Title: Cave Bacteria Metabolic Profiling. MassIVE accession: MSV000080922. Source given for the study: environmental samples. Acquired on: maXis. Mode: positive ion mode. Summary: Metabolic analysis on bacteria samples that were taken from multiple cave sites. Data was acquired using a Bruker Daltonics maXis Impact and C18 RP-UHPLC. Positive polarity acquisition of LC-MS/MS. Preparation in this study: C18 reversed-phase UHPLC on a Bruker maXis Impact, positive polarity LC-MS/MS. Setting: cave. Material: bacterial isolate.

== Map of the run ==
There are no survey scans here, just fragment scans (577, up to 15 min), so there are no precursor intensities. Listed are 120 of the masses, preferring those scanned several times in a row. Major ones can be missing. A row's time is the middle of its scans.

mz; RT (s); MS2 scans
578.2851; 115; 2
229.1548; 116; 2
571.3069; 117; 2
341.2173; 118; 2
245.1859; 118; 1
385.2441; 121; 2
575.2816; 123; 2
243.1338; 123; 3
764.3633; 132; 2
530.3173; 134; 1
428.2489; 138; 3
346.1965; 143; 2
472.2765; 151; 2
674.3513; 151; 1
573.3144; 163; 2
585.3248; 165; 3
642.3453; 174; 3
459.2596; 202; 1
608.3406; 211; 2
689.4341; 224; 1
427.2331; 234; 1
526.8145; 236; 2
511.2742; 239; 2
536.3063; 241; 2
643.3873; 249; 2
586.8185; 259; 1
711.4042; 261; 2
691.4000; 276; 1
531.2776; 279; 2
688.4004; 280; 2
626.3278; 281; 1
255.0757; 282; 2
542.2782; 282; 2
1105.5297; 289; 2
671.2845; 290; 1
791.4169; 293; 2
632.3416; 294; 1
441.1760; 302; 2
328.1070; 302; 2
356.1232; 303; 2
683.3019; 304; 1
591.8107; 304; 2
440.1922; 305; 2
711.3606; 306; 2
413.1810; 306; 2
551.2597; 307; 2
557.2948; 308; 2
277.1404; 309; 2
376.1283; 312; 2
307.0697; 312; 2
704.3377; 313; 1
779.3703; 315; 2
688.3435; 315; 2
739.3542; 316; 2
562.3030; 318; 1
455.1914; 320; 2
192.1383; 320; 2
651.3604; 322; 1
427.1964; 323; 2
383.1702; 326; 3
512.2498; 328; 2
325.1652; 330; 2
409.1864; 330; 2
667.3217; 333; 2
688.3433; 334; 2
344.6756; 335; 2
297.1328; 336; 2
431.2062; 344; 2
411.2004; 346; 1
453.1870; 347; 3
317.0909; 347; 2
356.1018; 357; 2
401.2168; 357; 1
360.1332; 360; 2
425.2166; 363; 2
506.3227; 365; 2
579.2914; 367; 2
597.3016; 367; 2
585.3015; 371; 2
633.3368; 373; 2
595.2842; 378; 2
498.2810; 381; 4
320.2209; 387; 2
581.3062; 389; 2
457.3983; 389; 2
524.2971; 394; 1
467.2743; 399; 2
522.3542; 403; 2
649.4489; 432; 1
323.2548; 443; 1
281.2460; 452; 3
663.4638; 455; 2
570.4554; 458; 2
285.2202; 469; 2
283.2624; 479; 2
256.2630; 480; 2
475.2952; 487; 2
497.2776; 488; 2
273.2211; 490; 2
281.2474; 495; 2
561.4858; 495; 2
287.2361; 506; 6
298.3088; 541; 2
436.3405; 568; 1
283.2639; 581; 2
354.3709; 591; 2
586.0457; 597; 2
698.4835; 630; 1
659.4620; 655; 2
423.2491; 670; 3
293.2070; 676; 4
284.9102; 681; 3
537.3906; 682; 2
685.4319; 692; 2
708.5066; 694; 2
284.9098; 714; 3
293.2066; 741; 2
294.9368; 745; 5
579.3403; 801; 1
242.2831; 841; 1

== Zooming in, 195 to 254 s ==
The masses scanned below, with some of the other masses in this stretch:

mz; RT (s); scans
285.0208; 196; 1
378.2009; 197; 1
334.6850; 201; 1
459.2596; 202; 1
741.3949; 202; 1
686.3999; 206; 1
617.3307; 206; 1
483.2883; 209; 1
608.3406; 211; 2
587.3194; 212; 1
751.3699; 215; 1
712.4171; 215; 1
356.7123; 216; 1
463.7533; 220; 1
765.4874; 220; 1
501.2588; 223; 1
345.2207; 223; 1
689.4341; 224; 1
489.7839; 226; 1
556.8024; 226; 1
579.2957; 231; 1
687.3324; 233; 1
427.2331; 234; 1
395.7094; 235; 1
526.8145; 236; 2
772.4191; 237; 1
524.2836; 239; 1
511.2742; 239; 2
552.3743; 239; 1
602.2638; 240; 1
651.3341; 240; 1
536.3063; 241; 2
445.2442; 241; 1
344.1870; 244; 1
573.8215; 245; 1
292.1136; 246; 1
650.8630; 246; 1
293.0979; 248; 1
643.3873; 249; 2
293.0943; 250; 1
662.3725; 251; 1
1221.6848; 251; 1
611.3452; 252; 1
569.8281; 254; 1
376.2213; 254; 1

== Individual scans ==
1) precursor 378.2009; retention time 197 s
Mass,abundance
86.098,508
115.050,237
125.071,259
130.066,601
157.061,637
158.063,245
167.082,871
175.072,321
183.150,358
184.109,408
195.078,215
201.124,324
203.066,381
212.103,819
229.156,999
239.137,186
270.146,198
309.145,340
Reads as magnesium adduct ion (MgC18H30N2O5+). Estimated probability 0.60.

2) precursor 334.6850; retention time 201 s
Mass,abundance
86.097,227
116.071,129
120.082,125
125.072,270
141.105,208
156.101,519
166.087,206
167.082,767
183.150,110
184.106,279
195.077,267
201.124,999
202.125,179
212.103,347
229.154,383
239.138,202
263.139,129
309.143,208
Small ions: 116.071 C5H10NO2+, 86.097 C5H12N+. Commonly read as 86.097 (leucine or isoleucine immonium), though other structures fit.

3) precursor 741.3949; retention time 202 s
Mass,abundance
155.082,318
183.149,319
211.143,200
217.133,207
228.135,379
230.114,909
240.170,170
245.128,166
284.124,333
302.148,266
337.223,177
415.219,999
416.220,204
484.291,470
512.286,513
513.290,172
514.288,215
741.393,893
Ion C36H53N8O9+, likely [M+H]+ of C36H52N8O9; structure open. A better scan would help confirm this. Estimated probability 0.81.
Possible structures for C36H52N8O9 [M+H]+ (probability):
- CCC(C)C(NC(=O)C1CCCN1C(=O)CNC(=O)C1CCCN1C(=O)C(N)Cc1ccccc1)C(=O)N1CCCC1C(=O)NC(CC(N)=O)C(=O)O 0.51
- not listed 0.49
Peak formulas, by exact mass:
- m/z 741.393 C36H53N8O9+ (precursor)
- m/z 240.170 C12H22N3O2+
- m/z 228.135 C10H18N3O3+
- m/z 217.133 C13H17N2O+
- m/z 183.149 C10H19N2O+
- m/z 155.082 C7H11N2O2+

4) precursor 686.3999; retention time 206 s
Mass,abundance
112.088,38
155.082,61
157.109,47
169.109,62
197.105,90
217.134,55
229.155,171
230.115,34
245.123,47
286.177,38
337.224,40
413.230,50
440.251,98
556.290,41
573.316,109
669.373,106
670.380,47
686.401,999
Tentatively CCC(C)C(NC(=O)C1CCCN1C(=O)C(Cc1ccccc1)NC(=O)C1CCCN1C(=O)CNC(=O)C(N)CCCNC(=N)N)C(=O)O or a related isomer (C33H51N9O7, [M+H]+). Estimated probability 0.52. Class: Polypeptides.
Possible structures for C33H51N9O7 [M+H]+ (probability):
- CCC(C)C(NC(=O)C1CCCN1C(=O)C(Cc1ccccc1)NC(=O)C1CCCN1C(=O)CNC(=O)C(N)CCCNC(=N)N)C(=O)O 0.36
- not listed 0.64
Peak formulas, by exact mass:
- m/z 686.401 C33H52N9O7+ (precursor)
- m/z 669.373 C33H49N8O7+ loss of NH3
- m/z 229.155 C11H21N2O3+
- m/z 217.134 C13H17N2O+
- m/z 169.109 C7H13N4O+
- m/z 157.109 C6H13N4O+
- m/z 155.082 C7H11N2O2+
- m/z 112.088 C5H10N3+

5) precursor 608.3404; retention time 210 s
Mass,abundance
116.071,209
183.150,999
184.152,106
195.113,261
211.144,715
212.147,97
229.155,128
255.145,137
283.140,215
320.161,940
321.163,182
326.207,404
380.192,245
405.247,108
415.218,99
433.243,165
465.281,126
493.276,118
Ion C28H46N7O8+, likely [M+H]+ of C28H45N7O8; structure open. Estimated probability 0.86.
Peak formulas, by exact mass:
- m/z 229.155 C11H21N2O3+
- m/z 211.144 C11H19N2O2+
- m/z 195.113 C10H15N2O2+
- m/z 183.150 C10H19N2O+
- m/z 116.071 C5H10NO2+

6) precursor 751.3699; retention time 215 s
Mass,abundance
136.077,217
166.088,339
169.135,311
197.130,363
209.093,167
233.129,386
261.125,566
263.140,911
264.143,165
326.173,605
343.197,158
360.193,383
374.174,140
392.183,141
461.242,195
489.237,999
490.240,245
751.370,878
Likely CC(C)C(NC(=O)C1CCCN1C(=O)C(N)Cc1ccc(O)cc1)C(=O)NC(CCC(=O)O)C(=O)N1CCCC1C(=O)NC(Cc1ccccc1)C(=O)O or a close isomer (C38H50N6O10, [M+H]+). Estimated probability 0.75.
Peak formulas, by exact mass:
- m/z 751.370 C38H51N6O10+ (precursor)
- m/z 233.129 C13H17N2O2+
- m/z 209.093 C10H13N2O3+
- m/z 169.135 C9H17N2O+
- m/z 166.088 C9H12NO2+
- m/z 136.077 C8H10NO+

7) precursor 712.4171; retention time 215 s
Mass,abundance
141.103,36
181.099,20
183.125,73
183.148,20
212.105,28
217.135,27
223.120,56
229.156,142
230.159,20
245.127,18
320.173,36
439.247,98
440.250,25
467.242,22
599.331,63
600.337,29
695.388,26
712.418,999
Ion formula probably C35H54N9O7+. Estimated probability 0.64.
Peak formulas, by exact mass:
- m/z 712.418 C35H54N9O7+ (precursor)
- m/z 695.388 C35H51N8O7+ loss of NH3
- m/z 217.135 C13H17N2O+
- m/z 183.125 C8H15N4O+
- m/z 141.103 C7H13N2O+

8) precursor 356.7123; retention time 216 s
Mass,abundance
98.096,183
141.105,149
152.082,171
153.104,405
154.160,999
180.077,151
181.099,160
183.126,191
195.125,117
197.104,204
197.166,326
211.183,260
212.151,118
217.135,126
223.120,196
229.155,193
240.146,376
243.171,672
Small ions: 154.160 C10H20N+, 153.104 C8H13N2O+, 98.096 C6H12N+.

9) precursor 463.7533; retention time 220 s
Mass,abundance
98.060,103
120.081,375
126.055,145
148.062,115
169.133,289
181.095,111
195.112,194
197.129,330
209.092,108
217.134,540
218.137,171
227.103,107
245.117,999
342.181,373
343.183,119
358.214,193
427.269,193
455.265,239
No confident match or formula.

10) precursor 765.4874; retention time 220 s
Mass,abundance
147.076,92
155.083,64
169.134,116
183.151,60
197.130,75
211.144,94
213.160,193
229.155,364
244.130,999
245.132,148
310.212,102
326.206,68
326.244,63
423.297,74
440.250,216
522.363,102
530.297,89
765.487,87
Ion C37H65N8O9+, likely [M+H]+ of C37H64N8O9; structure open. Estimated probability 0.95.
Peak formulas, by exact mass:
- m/z 765.487 C37H65N8O9+ (precursor)
- m/z 229.155 C11H21N2O3+
- m/z 213.160 C11H21N2O2+
- m/z 211.144 C11H19N2O2+
- m/z 197.130 C10H17N2O2+
- m/z 183.151 C10H19N2O+
- m/z 169.134 C9H17N2O+
- m/z 155.083 C7H11N2O2+
- m/z 147.076 C5H11N2O3+

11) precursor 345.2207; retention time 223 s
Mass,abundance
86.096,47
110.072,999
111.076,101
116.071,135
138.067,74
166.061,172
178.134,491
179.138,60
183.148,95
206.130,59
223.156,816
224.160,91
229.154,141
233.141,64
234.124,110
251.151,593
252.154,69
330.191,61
Reads as magnesium adduct ion (MgC13H34N2O5Na+). Estimated probability 0.51.

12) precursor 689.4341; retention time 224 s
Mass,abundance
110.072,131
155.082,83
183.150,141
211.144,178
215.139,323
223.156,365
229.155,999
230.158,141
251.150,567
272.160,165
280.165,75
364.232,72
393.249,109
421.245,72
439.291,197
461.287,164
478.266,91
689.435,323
Tentatively CC(C)CC(N)C(=O)NC(Cc1cnc[nH]1)C(=O)NC(CC(C)C)C(=O)N1CCCC1C(=O)NC(CC(C)C)C(=O)N1CCCC1C(=O)O or a related isomer (C34H56N8O7, [M+H]+). Estimated probability 0.51.
Peak formulas, by exact mass:
- m/z 689.435 C34H57N8O7+ (precursor)
- m/z 478.266 C23H36N5O6+
- m/z 280.165 C14H22N3O3+
- m/z 229.155 C11H21N2O3+
- m/z 215.139 C10H19N2O3+
- m/z 211.144 C11H19N2O2+
- m/z 183.150 C10H19N2O+
- m/z 155.082 C7H11N2O2+
- m/z 110.072 C5H8N3+

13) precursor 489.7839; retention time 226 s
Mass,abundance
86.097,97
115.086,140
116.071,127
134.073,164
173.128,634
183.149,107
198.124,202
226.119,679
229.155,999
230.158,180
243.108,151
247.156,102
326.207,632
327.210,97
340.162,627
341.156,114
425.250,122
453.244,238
Small ions: 116.071 C5H10NO2+, 115.086 C5H11N2O+, 86.097 C5H12N+.

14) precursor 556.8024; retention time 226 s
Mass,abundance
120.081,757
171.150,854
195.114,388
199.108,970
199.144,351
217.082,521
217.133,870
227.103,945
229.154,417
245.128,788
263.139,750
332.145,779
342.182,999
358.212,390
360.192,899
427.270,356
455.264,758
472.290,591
Unknown.

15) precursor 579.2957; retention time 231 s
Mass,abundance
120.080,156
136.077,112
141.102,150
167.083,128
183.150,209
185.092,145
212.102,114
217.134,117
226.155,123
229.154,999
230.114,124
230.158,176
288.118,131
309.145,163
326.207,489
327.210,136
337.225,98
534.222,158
Unassigned.

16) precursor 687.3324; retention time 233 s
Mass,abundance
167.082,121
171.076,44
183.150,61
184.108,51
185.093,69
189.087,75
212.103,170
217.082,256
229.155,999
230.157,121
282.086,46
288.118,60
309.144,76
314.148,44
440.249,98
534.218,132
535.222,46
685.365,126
Unassigned.

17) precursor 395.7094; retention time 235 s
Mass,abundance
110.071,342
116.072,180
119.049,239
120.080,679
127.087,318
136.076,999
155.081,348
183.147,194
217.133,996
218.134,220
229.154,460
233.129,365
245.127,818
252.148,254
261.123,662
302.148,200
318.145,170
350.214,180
Small ions: 116.072 C5H10NO2+.

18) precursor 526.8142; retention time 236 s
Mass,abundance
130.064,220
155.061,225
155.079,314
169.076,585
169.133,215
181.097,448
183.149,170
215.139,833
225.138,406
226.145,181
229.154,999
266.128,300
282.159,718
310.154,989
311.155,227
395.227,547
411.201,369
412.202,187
Unassigned.

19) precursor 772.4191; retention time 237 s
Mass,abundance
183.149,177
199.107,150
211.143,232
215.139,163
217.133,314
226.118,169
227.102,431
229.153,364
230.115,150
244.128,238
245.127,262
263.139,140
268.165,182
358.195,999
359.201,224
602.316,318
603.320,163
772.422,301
No annotation.

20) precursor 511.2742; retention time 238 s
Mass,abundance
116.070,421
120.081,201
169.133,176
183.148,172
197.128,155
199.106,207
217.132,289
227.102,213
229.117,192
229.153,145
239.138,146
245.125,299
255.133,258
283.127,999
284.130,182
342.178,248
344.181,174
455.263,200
Ion C24H39N4O8+, likely [M+H]+ of C24H38N4O8; structure open. A better scan would help confirm this. Estimated probability 0.73.
Peak formulas, by exact mass:
- m/z 344.181 C15H26N3O6+
- m/z 255.133 C12H19N2O4+
- m/z 245.125 C9H17N4O4+
- m/z 239.138 C12H19N2O3+
- m/z 229.153 C11H21N2O3+
- m/z 229.117 C10H17N2O4+
- m/z 227.102 C10H15N2O4+
- m/z 217.132 C13H17N2O+
- m/z 199.106 C9H15N2O3+
- m/z 197.128 C10H17N2O2+
- m/z 183.148 C10H19N2O+
- m/z 169.133 C9H17N2O+
- m/z 120.081 C8H10N+
- m/z 116.070 C5H10NO2+

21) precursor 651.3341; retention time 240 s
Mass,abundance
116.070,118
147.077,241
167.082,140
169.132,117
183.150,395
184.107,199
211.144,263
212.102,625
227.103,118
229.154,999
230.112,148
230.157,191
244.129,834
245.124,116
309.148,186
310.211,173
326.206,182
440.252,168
Ion C30H47N6O10+, likely [M+H]+ of C30H46N6O10; structure open. A better scan would help confirm this. Estimated probability 0.88.
Peak formulas, by exact mass:
- m/z 245.124 C9H17N4O4+
- m/z 244.129 C10H18N3O4+
- m/z 229.154 C11H21N2O3+
- m/z 212.102 C9H14N3O3+
- m/z 211.144 C11H19N2O2+
- m/z 184.107 C8H14N3O2+
- m/z 183.150 C10H19N2O+
- m/z 167.082 C8H11N2O2+
- m/z 147.077 C5H11N2O3+
- m/z 116.070 C5H10NO2+

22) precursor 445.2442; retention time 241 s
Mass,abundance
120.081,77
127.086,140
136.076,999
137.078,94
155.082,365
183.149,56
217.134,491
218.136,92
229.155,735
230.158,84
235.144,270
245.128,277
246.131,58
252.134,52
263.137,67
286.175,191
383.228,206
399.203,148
Precursor loses C2H6O to 399.203. Candidate ion formulas, none certain: C23H33N4O5+, score 0.08.

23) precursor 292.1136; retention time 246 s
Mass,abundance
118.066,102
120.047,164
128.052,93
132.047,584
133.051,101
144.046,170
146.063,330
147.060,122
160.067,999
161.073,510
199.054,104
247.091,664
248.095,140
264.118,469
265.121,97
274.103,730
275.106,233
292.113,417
Precursor loses H2O to 274.103, CO to 264.118, CH3NO to 247.091. Candidate ion formulas, none certain: C14H18N3O2S+, score 0.20.

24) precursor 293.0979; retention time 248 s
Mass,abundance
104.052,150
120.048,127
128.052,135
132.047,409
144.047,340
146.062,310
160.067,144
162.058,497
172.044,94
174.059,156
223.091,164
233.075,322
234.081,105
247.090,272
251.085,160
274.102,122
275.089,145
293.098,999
Precursor loses H2O to 275.089, C2H2O to 251.085, CH2O2 to 247.090, C2H4O2 to 233.075. Candidate ion formulas, none certain: C14H17N2O3S+, score 0.40.

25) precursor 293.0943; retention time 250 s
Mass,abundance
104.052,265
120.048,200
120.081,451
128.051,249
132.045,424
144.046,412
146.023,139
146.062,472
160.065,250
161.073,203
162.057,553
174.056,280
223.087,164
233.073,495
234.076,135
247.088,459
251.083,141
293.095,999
Ion C17H13N2O3+, likely [M+H]+ of C17H12N2O3; structure open. A better scan would help confirm this. Estimated probability 0.77.
Possible structures (probability):
- O=C1CC2(O)c3ccccc3N3C(=O)c4ccccc4N1C32 as [M+H]+ 0.15
- 2-[(2,5-dioxo-1-phenylpyrrolidin-3-yl)amino]benzoic acid, O=C(O)c1ccccc1NC1CC(=O)N(c2ccccc2)C1=O as [M+H-H2O]+ 0.06
- 3-(1,2-benzoxazol-3-yl)-1-phenylpyrrolidine-2,5-dione, O=C1CC(c2noc3ccccc23)C(=O)N1c1ccccc1 as [M+H]+ 0.03
- not listed 0.76
Peak formulas, by exact mass:
- m/z 293.095 C17H13N2O3+ (precursor)
- m/z 251.083 C15H11N2O2+ loss of C2H2O
- m/z 247.088 C16H11N2O+ loss of CH2O2
- m/z 233.073 C15H9N2O+ loss of C2H4O2
- m/z 223.087 C14H11N2O+ loss of C3H2O2
- m/z 174.056 C10H8NO2+
- m/z 162.057 C9H8NO2+
- m/z 161.073 C9H9N2O+
- m/z 146.062 C9H8NO+
- m/z 132.045 C8H6NO+
- m/z 128.051 C9H6N+

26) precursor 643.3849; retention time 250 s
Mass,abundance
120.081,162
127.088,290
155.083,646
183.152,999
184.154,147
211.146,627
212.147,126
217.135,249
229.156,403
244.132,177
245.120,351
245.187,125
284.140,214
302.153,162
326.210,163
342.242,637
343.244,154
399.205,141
Composition C33H51N6O7+; not identified further. Estimated probability 0.96. Class: Polypeptides.
Peak formulas, by exact mass:
- m/z 399.205 C21H27N4O4+
- m/z 245.187 C12H25N2O3+
- m/z 217.135 C13H17N2O+
- m/z 155.083 C7H11N2O2+
- m/z 127.088 C6H11N2O+
- m/z 120.081 C8H10N+

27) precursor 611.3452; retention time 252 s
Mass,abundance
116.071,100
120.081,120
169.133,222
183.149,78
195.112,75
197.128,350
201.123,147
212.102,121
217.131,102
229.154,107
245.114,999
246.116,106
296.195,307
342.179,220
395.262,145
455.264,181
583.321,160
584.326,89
Small ions: 116.071 C5H10NO2+.

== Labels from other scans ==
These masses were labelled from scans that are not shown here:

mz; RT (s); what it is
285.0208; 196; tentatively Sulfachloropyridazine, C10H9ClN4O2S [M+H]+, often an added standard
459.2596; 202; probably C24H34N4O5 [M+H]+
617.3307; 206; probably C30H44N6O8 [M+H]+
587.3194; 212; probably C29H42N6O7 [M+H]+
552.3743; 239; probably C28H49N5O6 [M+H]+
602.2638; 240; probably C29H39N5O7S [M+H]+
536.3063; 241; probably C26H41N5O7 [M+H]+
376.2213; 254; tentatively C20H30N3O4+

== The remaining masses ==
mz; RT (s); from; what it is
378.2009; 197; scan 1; probably a magnesium adduct ion
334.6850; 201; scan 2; unassigned
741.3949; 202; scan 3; probably C36H52N8O9 [M+H]+
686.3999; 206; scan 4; tentatively CCC(C)C(NC(=O)C1CCCN1C(=O)C(Cc1ccccc1)NC(=O)C1CCCN1C(=O)CNC(=O)C(N)CCCNC(=N)N)C(=O)O or an isomer, C33H51N9O7 [M+H]+
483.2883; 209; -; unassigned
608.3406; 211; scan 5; probably C28H45N7O8 [M+H]+
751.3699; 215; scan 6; likely CC(C)C(NC(=O)C1CCCN1C(=O)C(N)Cc1ccc(O)cc1)C(=O)NC(CCC(=O)O)C(=O)N1CCCC1C(=O)NC(Cc1ccccc1)C(=O)O or an isomer, C38H50N6O10 [M+H]+
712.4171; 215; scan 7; tentatively C35H54N9O7+
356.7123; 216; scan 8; unassigned
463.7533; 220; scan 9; unassigned
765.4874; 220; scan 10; probably C37H64N8O9 [M+H]+
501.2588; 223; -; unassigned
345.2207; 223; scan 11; probably a magnesium adduct ion
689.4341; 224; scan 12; tentatively CC(C)CC(N)C(=O)NC(Cc1cnc[nH]1)C(=O)NC(CC(C)C)C(=O)N1CCCC1C(=O)NC(CC(C)C)C(=O)N1CCCC1C(=O)O or an isomer, C34H56N8O7 [M+H]+
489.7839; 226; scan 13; unassigned
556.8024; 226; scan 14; unassigned
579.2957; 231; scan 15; unassigned
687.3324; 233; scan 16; unassigned
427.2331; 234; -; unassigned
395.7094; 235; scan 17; unassigned
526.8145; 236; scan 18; unassigned
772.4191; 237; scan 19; unassigned
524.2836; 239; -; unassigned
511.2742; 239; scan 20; probably C24H38N4O8 [M+H]+
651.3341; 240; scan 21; probably C30H46N6O10 [M+H]+
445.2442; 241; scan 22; unassigned
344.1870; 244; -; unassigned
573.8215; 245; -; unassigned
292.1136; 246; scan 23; unassigned
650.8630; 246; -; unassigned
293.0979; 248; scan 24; unassigned
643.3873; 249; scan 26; C33H51N6O7+
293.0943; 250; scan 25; probably C17H12N2O3 [M+H]+
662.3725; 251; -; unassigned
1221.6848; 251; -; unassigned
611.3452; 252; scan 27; unassigned
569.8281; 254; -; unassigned